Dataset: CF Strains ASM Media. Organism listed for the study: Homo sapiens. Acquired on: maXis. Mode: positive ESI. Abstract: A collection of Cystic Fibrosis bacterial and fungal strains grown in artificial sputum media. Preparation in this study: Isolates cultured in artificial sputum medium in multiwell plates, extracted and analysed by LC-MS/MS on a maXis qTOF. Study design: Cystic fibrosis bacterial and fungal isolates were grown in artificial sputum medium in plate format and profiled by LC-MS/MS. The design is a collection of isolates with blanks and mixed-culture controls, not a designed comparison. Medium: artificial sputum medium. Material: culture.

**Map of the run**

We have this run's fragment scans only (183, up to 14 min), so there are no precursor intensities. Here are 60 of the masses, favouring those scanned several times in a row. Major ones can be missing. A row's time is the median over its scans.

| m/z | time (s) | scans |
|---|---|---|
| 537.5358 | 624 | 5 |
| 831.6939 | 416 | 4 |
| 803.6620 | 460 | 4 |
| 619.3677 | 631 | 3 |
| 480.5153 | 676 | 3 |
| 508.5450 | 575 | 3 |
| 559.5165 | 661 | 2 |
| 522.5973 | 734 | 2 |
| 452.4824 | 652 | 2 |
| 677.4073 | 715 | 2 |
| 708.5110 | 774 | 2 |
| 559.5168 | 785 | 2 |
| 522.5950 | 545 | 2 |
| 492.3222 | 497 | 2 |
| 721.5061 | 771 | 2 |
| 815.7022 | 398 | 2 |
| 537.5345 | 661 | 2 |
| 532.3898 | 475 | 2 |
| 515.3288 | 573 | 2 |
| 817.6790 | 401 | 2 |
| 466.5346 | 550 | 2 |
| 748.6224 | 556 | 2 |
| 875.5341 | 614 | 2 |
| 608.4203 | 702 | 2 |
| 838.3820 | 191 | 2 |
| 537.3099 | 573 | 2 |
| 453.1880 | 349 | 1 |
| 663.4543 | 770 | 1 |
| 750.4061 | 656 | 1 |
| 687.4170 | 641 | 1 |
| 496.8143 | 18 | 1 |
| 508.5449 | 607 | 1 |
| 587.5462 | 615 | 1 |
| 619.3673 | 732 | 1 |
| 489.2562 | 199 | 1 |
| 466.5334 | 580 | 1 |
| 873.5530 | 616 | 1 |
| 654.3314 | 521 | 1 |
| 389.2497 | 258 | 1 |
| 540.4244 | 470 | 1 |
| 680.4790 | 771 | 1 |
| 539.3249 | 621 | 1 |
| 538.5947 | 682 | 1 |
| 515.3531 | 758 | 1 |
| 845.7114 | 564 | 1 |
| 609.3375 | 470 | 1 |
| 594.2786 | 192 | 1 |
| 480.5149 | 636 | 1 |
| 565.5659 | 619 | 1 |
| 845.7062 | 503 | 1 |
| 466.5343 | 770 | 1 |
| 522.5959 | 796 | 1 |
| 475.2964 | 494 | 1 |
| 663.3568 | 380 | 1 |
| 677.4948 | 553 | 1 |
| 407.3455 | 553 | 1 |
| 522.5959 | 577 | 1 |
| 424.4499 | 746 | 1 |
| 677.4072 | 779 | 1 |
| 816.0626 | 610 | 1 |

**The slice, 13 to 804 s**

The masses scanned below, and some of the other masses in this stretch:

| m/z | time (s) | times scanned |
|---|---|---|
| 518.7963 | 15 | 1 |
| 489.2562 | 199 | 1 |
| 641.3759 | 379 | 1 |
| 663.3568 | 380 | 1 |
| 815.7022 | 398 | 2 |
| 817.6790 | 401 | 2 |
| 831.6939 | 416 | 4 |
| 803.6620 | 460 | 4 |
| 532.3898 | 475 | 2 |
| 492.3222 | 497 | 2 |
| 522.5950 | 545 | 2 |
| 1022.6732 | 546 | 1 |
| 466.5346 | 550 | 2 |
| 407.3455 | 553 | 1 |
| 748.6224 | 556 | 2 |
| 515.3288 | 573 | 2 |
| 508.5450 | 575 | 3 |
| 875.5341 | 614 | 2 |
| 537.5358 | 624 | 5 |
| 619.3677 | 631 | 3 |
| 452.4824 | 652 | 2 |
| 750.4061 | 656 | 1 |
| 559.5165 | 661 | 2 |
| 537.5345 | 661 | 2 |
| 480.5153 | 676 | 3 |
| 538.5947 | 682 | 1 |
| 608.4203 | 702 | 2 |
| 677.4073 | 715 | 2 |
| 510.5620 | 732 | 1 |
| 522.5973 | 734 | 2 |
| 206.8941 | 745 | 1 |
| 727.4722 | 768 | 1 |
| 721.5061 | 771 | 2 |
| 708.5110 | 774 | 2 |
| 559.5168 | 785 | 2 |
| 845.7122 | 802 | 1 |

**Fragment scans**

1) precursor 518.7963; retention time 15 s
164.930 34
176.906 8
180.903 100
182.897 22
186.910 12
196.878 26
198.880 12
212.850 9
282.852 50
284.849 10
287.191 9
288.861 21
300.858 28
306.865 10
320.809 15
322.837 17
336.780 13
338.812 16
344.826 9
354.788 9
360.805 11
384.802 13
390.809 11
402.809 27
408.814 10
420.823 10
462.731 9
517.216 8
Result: Reads as inorganic or metal-containing ion. (p = 0.80)

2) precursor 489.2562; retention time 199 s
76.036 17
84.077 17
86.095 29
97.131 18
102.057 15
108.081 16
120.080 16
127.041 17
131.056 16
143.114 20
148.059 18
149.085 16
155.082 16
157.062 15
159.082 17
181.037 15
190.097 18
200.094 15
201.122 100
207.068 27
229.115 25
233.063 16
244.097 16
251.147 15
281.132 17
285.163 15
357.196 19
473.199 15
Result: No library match. No confident formula. Small ions: 108.081 C7H10N+, 86.095 C5H12N+.

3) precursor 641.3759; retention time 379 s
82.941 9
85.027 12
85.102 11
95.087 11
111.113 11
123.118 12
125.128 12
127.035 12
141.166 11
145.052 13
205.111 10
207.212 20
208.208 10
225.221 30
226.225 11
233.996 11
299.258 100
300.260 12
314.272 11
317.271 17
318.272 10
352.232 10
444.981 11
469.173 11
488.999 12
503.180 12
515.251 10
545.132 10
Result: Ion formula probably C30H57O14+.
Peak assignments: 85.027 = C4H5O2+; 85.102 = C6H13+; 123.118 = C9H15+; 207.212 = C15H27+; 225.221 = C15H29O+; 299.258 = C18H35O3+; 317.271 = C18H37O4+

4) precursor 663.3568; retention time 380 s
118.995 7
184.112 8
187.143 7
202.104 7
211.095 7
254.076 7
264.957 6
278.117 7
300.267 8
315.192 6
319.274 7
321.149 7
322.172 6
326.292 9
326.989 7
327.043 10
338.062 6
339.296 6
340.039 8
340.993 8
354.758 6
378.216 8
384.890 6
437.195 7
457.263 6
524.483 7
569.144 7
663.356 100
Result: Ion formula probably C30H56NaO14+. Another ion of the same compound would help confirm this.

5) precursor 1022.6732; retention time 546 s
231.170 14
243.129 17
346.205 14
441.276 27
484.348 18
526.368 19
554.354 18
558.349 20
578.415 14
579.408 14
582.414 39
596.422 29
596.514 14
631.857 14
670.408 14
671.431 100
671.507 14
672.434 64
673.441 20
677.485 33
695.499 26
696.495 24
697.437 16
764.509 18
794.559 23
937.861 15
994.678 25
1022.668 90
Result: Likely formula C52H91N7O13 ([M+H]+, ion C52H92N7O13+). (p = 0.95).
Candidates for C52H91N7O13 [M+H]+, with the chance of each: CC(C)CCCCCCCCCC1CC(=O)NC(CCC(=O)O)C(=O)NC(CC(C)C)C(=O)NC(CC(C)C)C(=O)NC(C(C)C)C(=O)NC(CC(=O)O)C(=O)NC(CC(C)C)C(=O)NC(C(C)C)C(=O)O1 (0.24); CCC(C)CCCCCCCCC1CC(=O)NC(CCC(=O)O)C(=O)NC(CC(C)C)C(=O)NC(CC(C)C)C(=O)NC(C(C)C)C(=O)NC(CC(=O)O)C(=O)NC(CC(C)C)C(=O)NC(C(C)C)C(=O)O1 (0.05); CCCCCCCCCCCCCC1OC(=O)C(CC(C)C)NC(=O)C(CC(C)C)NC(=O)C(CC(=O)O)NC(=O)C(C(C)C)NC(=O)C(CC(C)C)NC(=O)C(C(C)C)NC(=O)C(CCC(=O)O)NC1=O (0.04); Surfactin, CCCCCCCCCCCC1CC(=O)NC(CCC(=O)O)C(=O)NC(CC(C)C)C(=O)NC(CC(C)C)C(=O)NC(C(C)C)C(=O)NC(CC(=O)O)C(=O)NC(CC(C)C)C(=O)NC(CC(C)C)C(=O)O1 (0.03); something else (0.64)
Peak assignments: 231.170 = C11H23N2O3+; 994.678 = C51H92N7O12+ (loss of CO); 1022.668 = C52H92N7O13+ precursor

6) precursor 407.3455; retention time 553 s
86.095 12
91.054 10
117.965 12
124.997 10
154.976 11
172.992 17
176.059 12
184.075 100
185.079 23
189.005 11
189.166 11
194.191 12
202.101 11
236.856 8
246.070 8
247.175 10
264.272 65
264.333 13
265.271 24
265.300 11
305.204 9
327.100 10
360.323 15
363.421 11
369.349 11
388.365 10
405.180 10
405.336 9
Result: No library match. No confident formula. Small ions: 91.054 C7H7+, 86.095 C5H12N+.

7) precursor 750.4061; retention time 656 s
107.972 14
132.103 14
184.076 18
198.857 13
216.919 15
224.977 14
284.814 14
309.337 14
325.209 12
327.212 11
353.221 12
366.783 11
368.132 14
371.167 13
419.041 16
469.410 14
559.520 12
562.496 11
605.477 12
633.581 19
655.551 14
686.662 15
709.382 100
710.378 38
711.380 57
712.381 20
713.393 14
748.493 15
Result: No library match. Tentative formulas, best first: C39H60NO13+ 0.14. Small ions: 132.103 C6H14NO2+.

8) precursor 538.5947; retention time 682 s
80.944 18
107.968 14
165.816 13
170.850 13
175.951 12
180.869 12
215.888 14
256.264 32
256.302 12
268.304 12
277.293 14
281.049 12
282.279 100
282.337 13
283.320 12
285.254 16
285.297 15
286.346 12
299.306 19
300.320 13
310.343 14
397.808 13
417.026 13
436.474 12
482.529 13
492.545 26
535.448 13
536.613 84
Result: Ion formula probably C36H76NO+. This spectrum alone may not be enough to confirm it. Some main peaks are unassigned, so the spectrum may be mixed.

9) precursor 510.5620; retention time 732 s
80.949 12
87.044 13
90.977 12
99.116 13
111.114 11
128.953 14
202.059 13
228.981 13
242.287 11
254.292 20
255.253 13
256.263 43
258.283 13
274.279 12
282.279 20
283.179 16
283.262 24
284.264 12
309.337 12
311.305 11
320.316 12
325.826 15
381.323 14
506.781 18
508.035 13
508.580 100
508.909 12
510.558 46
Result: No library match. No confident formula. Small ions: 99.116 C7H15+, 87.044 C4H7O2+.

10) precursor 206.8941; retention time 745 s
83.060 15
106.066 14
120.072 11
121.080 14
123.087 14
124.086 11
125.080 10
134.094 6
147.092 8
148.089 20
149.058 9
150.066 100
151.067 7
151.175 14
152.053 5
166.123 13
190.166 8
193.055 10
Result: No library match. No confident formula.

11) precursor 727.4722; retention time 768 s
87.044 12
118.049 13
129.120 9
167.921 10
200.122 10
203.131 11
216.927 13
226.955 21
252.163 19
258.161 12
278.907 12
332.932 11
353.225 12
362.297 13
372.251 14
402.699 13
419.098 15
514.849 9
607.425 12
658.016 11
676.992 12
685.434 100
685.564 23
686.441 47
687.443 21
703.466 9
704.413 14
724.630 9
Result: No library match. No confident formula. Small ions: 118.049 C4H8NO3+, 87.044 C4H7O2+.

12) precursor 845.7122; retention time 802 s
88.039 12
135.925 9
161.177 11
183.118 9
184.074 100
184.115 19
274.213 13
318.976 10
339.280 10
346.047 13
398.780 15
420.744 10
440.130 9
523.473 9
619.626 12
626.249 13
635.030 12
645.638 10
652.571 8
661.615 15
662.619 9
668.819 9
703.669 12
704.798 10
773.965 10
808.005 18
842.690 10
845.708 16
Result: Tentatively the lipid PC O-40:2 (C48H94NO7P, [M+NH4]+). (p = 0.57).
Peak assignments: 88.039 = C3H6NO2+; 183.118 = C14H15+; 184.074 = C5H15NO4P+; 845.708 = C48H98N2O7P+ precursor

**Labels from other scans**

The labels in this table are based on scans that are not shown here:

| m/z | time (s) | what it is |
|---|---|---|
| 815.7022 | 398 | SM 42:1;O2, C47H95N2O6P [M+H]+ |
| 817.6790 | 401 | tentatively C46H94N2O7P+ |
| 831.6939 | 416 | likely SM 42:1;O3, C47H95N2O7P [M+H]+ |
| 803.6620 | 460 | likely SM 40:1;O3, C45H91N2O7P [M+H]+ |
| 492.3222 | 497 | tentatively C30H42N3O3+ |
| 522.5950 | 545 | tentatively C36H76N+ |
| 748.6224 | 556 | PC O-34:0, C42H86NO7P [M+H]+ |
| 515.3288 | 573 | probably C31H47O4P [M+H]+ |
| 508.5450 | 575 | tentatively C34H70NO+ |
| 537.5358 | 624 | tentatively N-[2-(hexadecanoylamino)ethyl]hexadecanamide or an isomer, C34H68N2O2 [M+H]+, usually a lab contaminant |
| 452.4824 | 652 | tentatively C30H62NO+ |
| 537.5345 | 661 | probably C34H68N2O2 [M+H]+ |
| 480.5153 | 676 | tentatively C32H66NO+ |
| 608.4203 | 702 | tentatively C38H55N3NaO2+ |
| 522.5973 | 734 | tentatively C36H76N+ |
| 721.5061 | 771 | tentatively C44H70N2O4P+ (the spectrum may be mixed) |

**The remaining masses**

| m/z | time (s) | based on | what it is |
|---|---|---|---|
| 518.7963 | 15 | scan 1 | probably an inorganic or metal-containing ion |
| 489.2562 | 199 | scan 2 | unlabelled |
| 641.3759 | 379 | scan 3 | tentatively C30H57O14+ |
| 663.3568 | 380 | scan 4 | tentatively C30H56NaO14+ |
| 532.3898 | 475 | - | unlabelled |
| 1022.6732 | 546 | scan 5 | probably C52H91N7O13 [M+H]+ |
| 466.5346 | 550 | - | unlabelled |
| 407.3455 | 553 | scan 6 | unlabelled |
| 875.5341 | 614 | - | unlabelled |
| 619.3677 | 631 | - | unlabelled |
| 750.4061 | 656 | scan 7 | unlabelled |
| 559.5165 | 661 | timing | probably [M+Na]+ of the molecule that gives 537.5345 (C34H68N2O2) |
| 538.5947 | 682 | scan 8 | tentatively C36H76NO+ (the spectrum may be mixed) |
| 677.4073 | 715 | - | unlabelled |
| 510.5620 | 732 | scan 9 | unlabelled |
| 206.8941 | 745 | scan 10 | unlabelled |
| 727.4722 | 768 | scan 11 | unlabelled |
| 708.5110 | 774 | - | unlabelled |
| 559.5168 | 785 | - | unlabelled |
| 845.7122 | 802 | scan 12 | tentatively PC O-40:2, C48H94NO7P [M+NH4]+ |

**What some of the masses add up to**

- At 661 s, 2 masses probably come from one molecule, C34H68N2O2: 537.5345 [M+H]+ and 559.5165 [M+Na]+.